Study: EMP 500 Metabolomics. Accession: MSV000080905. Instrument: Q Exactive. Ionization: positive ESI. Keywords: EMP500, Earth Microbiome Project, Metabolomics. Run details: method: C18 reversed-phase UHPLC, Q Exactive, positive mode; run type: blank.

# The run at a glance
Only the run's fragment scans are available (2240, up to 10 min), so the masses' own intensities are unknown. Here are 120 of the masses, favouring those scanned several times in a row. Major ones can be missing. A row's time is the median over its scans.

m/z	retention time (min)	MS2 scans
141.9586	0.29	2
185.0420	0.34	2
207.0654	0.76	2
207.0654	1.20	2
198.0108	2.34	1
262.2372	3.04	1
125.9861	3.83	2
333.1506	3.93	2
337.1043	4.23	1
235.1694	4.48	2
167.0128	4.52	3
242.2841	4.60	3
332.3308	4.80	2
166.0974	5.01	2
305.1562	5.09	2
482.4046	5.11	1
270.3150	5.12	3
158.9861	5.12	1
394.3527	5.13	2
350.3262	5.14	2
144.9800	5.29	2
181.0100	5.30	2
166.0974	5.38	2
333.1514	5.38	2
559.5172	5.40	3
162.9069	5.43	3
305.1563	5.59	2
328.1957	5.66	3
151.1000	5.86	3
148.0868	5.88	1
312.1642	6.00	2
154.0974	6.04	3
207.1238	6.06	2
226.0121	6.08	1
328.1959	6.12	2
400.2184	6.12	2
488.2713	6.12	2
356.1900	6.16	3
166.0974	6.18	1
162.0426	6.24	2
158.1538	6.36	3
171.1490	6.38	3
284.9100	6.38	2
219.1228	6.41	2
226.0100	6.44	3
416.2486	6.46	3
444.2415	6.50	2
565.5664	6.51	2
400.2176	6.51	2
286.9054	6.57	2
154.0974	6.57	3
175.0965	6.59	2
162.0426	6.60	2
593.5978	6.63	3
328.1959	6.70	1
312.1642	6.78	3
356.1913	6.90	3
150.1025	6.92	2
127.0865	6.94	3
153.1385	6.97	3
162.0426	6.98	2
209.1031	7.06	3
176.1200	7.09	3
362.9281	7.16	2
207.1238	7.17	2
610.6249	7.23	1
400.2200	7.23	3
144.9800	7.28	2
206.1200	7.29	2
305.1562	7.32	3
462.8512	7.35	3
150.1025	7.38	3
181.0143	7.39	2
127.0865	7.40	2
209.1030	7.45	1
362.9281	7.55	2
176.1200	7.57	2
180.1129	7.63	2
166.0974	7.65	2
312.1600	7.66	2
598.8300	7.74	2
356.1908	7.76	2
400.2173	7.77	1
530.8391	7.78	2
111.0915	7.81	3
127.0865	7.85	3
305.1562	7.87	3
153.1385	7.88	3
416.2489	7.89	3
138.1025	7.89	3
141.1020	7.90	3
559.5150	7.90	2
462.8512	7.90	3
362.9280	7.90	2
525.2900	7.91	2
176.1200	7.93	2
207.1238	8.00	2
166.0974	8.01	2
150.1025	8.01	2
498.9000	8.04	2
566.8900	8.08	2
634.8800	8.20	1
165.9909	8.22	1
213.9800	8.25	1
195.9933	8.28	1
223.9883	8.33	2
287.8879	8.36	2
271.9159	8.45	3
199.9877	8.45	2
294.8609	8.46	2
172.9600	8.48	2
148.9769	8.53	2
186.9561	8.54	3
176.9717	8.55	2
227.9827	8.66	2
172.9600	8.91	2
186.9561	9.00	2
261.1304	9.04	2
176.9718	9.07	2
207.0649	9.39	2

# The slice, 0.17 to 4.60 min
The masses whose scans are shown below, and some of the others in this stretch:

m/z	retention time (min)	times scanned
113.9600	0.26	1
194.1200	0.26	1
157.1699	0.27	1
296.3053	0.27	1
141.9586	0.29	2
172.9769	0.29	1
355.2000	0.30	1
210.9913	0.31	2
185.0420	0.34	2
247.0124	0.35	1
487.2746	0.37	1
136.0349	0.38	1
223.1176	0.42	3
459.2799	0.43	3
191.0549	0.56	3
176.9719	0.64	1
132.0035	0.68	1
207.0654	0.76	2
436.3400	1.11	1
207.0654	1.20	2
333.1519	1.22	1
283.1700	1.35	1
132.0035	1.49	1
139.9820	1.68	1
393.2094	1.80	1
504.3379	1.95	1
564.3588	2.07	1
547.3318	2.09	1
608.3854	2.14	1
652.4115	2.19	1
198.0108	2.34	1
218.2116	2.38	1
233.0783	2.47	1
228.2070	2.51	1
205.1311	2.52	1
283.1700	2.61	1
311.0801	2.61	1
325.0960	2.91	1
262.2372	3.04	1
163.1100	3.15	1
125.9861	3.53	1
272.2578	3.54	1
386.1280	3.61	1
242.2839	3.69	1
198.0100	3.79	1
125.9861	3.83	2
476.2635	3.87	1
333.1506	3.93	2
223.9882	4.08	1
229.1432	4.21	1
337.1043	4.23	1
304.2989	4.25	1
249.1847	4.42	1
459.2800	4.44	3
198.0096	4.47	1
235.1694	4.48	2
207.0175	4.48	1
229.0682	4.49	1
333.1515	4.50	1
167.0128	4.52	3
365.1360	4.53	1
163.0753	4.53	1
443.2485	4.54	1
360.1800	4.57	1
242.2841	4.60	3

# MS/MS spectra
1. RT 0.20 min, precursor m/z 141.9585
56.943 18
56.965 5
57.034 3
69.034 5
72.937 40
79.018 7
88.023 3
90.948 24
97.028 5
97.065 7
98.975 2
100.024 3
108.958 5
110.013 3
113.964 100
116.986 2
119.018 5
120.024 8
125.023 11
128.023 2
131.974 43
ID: Reads as inorganic or metal-containing ion.

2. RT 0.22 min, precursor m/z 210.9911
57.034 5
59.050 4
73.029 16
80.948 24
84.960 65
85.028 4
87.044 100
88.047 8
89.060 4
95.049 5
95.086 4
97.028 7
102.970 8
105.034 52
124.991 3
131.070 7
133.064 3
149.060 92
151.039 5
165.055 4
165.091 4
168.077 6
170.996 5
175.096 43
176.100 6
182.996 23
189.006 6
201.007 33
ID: Losses from the precursor: CO to 182.996. By mass alone: 87.044 C4H7O2+, 73.029 C3H5O2+, 57.034 C3H5O+.

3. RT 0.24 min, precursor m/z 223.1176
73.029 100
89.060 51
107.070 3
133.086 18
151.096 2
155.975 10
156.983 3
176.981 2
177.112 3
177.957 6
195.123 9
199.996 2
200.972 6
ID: [M+H]+ of C9H18O6; a weak lead is 2-[2-[2-(2-hydroxyethoxy)ethoxy]ethoxy]ethyl formate, O=COCCOCCOCCOCCO or something close to it. Likely class: Carboxylic acids and derivatives.
Peaks:
- 195.123 C8H19O5+ loss of CO
- 89.060 C4H9O2+ loss of C5H10O4
- 73.029 C3H5O2+ loss of C6H14O4
Possible structures for C9H18O6 [M+H]+ (probability):
- 2-[2-[2-(2-hydroxyethoxy)ethoxy]ethoxy]ethyl formate, O=COCCOCCOCCOCCO: 44%
- something else: 56%

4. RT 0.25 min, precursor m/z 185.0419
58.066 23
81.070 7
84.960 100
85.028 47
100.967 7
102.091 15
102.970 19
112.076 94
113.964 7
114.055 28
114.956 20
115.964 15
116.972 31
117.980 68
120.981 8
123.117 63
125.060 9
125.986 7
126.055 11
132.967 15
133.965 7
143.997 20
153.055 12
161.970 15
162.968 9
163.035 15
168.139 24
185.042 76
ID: Tentative composition C6H10NaO5+. A better scan would help confirm this. Much of the strong signal is not assigned to this ion.

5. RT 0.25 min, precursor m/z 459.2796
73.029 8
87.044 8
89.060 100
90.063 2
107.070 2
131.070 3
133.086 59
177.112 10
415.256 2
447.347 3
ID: Tentatively decaethylene glycol, OCCOCCOCCOCCOCCOCCOCCOCCOCCOCCO (C20H42O11, [M+H]+).
Peaks:
- 177.112 C8H17O4+
- 89.060 C4H9O2+
- 87.044 C4H7O2+
- 73.029 C3H5O2+
Possible structures for C20H42O11 [M+H]+ (probability):
- decaethylene glycol, OCCOCCOCCOCCOCCOCCOCCOCCOCCOCCO: 67%
- something else: 33%

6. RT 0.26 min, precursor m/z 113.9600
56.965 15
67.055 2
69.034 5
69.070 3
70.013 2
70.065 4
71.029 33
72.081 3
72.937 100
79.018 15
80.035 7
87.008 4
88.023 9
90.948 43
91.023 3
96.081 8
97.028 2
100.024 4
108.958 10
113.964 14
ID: Reads as inorganic or metal-containing ion. A better scan would help confirm this.

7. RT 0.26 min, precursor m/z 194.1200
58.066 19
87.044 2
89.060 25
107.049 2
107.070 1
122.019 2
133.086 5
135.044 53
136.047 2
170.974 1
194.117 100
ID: C11H16NO2+; most likely C11H15NO2 as [M+H]+. No structure assigned.
Peaks:
- 194.117 C11H16NO2+ (precursor)
- 135.044 C8H7O2+ loss of C3H9N
- 107.049 C7H7O+ loss of C4H9NO
- 58.066 C3H8N+ loss of C8H8O2
Possible structures for C11H15NO2 [M+H]+ (probability):
- Butyl 4-aminobenzoate, CCCCOC(=O)c1ccc(N)cc1: 20%
- pentyl pyridine-4-carboxylate, CCCCCOC(=O)c1ccncc1: 4%
- something else: 76%

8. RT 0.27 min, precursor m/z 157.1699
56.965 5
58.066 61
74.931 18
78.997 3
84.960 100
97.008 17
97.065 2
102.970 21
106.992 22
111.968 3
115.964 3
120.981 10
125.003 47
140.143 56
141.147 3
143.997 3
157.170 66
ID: Composition C9H21N2+; not identified further. Much of the strong signal is not assigned to this ion.

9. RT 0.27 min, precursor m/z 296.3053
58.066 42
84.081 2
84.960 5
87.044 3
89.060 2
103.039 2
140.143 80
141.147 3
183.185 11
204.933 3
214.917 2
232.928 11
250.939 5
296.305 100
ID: Tentative composition C18H38N3+.
Peaks:
- 296.305 C18H38N3+ (precursor)
- 183.185 C11H23N2+ loss of C7H15N
- 140.143 C9H18N+ loss of C9H20N2
- 58.066 C3H8N+

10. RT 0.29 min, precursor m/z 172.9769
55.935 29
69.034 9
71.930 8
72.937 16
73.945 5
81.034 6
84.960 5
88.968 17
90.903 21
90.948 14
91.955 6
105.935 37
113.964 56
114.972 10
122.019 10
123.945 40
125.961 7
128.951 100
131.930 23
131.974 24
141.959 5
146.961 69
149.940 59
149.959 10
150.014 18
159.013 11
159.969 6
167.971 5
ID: Reads as inorganic or metal-containing ion.

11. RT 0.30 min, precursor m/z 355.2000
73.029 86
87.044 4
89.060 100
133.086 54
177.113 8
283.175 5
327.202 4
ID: By mass alone: 89.060 C4H9O2+, 73.029 C3H5O2+. Often a marker: 89.060 (polyethylene glycol unit); isomers are possible. Ranked ion formulas (unconfirmed): C17H33NaO4P+, score 0.11.

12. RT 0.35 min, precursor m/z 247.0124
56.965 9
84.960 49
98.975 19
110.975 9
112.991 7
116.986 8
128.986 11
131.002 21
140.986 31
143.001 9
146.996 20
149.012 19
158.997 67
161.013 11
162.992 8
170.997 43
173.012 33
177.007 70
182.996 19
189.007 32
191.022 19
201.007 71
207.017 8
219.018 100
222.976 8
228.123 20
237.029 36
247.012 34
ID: Reads as metal adduct ion.

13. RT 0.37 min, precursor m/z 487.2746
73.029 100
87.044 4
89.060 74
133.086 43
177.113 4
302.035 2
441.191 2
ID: Tentative composition C21H43O12+.
Peaks:
- 89.060 C4H9O2+
- 73.029 C3H5O2+
Possible structures for C21H42O12 [M+H]+ (probability):
- O=COCCOCCOCCOCCOCCOCCOCCOCCOCCOCCO (in silico): 14%
- something else: 86%

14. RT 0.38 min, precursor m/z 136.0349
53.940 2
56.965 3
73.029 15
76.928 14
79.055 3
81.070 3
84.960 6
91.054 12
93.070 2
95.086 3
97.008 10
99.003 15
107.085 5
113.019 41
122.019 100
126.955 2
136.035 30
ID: By mass alone: 91.054 C7H7+, 73.029 C3H5O2+.

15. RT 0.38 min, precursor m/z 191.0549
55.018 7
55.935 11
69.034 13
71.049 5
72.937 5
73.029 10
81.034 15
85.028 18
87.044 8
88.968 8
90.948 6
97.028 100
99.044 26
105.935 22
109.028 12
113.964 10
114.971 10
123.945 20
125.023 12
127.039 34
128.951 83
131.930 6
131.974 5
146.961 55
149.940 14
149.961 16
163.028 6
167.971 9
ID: Composition C7H11O6+; not identified further. A better scan would help confirm this. Much of the strong signal is not assigned to this ion.

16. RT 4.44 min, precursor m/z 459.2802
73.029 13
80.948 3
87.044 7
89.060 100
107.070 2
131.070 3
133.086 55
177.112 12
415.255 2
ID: Tentatively decaethylene glycol, OCCOCCOCCOCCOCCOCCOCCOCCOCCOCCO (C20H42O11, [M+H]+). Likely class: Organooxygen compounds.
Peaks:
- 177.112 C8H17O4+
- 89.060 C4H9O2+
- 87.044 C4H7O2+
- 73.029 C3H5O2+
Possible structures for C20H42O11 [M+H]+ (probability):
- decaethylene glycol, OCCOCCOCCOCCOCCOCCOCCOCCOCCOCCO: 67%
- something else: 33%

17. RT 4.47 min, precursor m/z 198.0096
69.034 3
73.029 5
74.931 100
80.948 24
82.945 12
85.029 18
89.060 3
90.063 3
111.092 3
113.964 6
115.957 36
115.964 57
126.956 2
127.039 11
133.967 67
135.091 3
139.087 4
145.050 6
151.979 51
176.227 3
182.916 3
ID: Reads as inorganic or metal-containing ion.

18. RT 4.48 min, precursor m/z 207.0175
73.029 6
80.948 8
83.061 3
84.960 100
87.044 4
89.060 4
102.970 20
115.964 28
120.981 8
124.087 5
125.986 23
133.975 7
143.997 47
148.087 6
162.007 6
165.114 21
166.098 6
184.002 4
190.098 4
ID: Reads as inorganic or metal-containing ion.

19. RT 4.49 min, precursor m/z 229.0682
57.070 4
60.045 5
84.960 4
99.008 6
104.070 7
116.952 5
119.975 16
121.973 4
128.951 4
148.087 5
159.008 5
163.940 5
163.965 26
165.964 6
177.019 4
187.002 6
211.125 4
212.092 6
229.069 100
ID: By mass alone: 60.045 C2H6NO+, 57.070 C4H9+.

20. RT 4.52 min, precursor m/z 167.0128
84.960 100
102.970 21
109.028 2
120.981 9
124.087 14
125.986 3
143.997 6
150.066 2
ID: Likely calcium adduct ion: CaC5H7N2O2+.

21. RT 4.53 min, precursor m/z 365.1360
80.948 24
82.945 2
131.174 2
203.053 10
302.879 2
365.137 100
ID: Tentative composition C20H22NaO5+. A better scan would help confirm this.

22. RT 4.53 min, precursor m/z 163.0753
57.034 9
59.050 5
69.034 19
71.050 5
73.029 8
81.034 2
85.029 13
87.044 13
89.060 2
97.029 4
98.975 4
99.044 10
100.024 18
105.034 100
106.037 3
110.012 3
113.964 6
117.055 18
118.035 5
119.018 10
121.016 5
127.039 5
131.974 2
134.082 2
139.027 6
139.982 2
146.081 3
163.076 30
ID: C10H11O2+; most likely C10H10O2 as [M+H]+. No structure assigned. A better scan would help confirm this.
Peaks:
- 163.076 C10H11O2+ (precursor)
- 105.034 C7H5O+ loss of C3H6O
- 99.044 C5H7O2+ loss of C5H4
- 97.029 C5H5O2+ loss of C5H6
- 87.044 C4H7O2+ loss of C6H4
- 85.029 C4H5O2+ loss of C6H6
- 73.029 C3H5O2+ loss of C7H6
- 71.050 C4H7O+ loss of C6H4O
- 69.034 C4H5O+ loss of C6H6O
- 59.050 C3H7O+ loss of C7H4O
- 57.034 C3H5O+ loss of C7H6O
Possible structures for C10H10O2 [M+H]+ (probability):
- Benzoylacetone, CC(=O)CC(=O)c1ccccc1: 29%
- Allyl benzoate, C=CCOC(=O)c1ccccc1: 12%
- 1-(7-methoxycyclohepta-1,3,4,6-tetraen-1-yl)ethanone, COC1=CC=C=CC=C1C(C)=O: 11%
- 3-hydroxy-1-phenylbut-3-en-1-one, C=C(O)CC(=O)c1ccccc1: 9%
- something else: 39%

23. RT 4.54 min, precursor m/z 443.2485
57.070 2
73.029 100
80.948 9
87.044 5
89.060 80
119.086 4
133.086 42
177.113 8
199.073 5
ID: C19H39O11+; most likely C19H38O11 as [M+H]+. No structure assigned.
Peaks:
- 177.113 C8H17O4+
- 119.086 C9H11+
- 89.060 C4H9O2+
- 87.044 C4H7O2+
- 73.029 C3H5O2+
Possible structures for C19H38O11 [M+H]+ (probability):
- O=COCCOCCOCCOCCOCCOCCOCCOCCOCCO (in silico): 17%
- O=C(O)CCOCCOCCOCCOCCOCCOCCOCCOCCO: 5%
- something else: 78%

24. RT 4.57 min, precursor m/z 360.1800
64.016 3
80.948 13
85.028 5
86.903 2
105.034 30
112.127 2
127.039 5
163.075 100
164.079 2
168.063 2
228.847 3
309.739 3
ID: Likely Di(propylene glycol) dibenzoate, CC(COCC(C)OC(=O)c1ccccc1)OC(=O)c1ccccc1 or a close isomer (C20H22O5, [M+NH4]+). Likely class: Benzene and substituted derivatives.
Peaks:
- 163.075 C10H11O2+ loss of C10H15NO3
- 127.039 C6H7O3+
- 105.034 C7H5O+
- 85.028 C4H5O2+
Possible structures for C20H22O5 [M+NH4]+ (probability):
- Di(propylene glycol) dibenzoate, CC(COCC(C)OC(=O)c1ccccc1)OC(=O)c1ccccc1: 37%
- 2-(2-benzoyloxypropoxy)propyl benzoate, CC(COC(=O)c1ccccc1)OCC(C)OC(=O)c1ccccc1: 14%
- 2-(1-benzoyloxypropan-2-yloxy)propyl benzoate, CC(COC(=O)c1ccccc1)OC(C)COC(=O)c1ccccc1: 6%
- 3-(3-benzoyloxypropoxy)propyl benzoate, O=C(OCCCOCCCOC(=O)c1ccccc1)c1ccccc1: 4%
- something else: 39%

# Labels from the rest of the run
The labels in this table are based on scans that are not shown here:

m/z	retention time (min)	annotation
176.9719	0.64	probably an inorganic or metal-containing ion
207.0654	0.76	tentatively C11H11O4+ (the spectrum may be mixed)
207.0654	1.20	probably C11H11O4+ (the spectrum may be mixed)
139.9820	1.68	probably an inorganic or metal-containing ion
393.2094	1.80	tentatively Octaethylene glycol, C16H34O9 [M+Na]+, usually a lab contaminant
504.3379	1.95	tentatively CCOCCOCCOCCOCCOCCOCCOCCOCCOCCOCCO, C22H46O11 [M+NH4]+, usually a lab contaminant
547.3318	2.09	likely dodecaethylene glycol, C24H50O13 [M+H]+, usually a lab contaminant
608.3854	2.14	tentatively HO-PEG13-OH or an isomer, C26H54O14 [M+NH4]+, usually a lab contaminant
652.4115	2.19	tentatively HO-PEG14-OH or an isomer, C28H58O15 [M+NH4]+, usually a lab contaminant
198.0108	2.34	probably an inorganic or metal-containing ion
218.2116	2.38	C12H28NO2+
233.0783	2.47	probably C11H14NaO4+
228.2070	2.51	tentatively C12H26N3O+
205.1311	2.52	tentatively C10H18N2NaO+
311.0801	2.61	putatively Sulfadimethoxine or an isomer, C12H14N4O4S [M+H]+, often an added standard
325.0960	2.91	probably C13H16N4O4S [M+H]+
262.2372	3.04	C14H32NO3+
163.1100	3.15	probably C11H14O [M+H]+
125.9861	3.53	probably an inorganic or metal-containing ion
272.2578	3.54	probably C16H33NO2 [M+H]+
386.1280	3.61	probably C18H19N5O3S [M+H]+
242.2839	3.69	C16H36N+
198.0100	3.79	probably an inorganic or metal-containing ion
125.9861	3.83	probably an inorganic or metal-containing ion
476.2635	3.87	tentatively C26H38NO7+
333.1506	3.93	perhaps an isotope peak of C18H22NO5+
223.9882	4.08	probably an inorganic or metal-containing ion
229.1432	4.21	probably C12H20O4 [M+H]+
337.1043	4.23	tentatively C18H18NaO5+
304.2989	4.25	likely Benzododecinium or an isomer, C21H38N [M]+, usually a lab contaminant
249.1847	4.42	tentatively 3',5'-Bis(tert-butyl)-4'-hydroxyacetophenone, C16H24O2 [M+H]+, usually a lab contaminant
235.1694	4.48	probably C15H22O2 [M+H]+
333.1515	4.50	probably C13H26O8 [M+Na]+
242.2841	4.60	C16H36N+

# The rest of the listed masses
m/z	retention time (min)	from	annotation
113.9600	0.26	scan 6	probably an inorganic or metal-containing ion
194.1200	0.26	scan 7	probably C11H15NO2 [M+H]+
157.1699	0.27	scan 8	probably C9H21N2+ (the spectrum may be mixed)
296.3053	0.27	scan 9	tentatively C18H38N3+
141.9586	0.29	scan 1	probably an inorganic or metal-containing ion
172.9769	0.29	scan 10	probably an inorganic or metal-containing ion
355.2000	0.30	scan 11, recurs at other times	not assigned (perhaps background, or a peak's tail)
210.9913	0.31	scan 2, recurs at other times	not assigned (perhaps background, or a peak's tail)
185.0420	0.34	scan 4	tentatively C6H10NaO5+ (the spectrum may be mixed)
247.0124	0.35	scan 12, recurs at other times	probably a metal adduct ion (perhaps background, or a peak's tail)
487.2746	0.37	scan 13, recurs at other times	tentatively C21H43O12+ (perhaps background, or a peak's tail)
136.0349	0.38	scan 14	not assigned
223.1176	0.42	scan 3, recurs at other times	tentatively 2-[2-[2-(2-hydroxyethoxy)ethoxy]ethoxy]ethyl formate or an isomer, C9H18O6 [M+H]+, usually a lab contaminant (perhaps background, or a peak's tail)
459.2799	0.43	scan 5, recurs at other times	tentatively decaethylene glycol, C20H42O11 [M+H]+, usually a lab contaminant (perhaps background, or a peak's tail)
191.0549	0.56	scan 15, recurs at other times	probably C7H11O6+ (the spectrum may be mixed) (perhaps background, or a peak's tail)
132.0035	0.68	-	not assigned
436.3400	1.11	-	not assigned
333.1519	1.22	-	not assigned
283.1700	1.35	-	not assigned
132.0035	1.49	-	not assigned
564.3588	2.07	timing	probably [M+NH4]+ of the molecule that gives 547.3318 (likely dodecaethylene glycol), usually a lab contaminant
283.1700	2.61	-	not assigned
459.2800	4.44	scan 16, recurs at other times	tentatively decaethylene glycol, C20H42O11 [M+H]+, usually a lab contaminant (perhaps background, or a peak's tail)
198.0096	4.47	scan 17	probably an inorganic or metal-containing ion
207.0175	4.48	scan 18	probably an inorganic or metal-containing ion
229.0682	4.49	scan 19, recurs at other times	not assigned (perhaps background, or a peak's tail)
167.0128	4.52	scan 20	probably a calcium adduct ion
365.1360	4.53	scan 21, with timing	probably [M+Na]+ of the molecule that gives 360.1800 (likely Di(propylene glycol) dibenzoate or an isomer), usually a lab contaminant
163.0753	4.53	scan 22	probably C10H10O2 [M+H]+
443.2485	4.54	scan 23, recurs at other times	probably C19H38O11 [M+H]+ (perhaps background, or a peak's tail)
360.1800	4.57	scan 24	likely Di(propylene glycol) dibenzoate or an isomer, C20H22O5 [M+NH4]+, usually a lab contaminant

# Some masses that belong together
- At 2.09 min, 2 masses probably come from one molecule, likely dodecaethylene glycol (C24H50O13), usually a lab contaminant: 547.3318 [M+H]+ and 564.3588 [M+NH4]+.
- At 4.57 min, 2 masses probably come from one molecule, likely Di(propylene glycol) dibenzoate or an isomer (C20H22O5), usually a lab contaminant: 360.1800 [M+NH4]+ and 365.1360 [M+Na]+.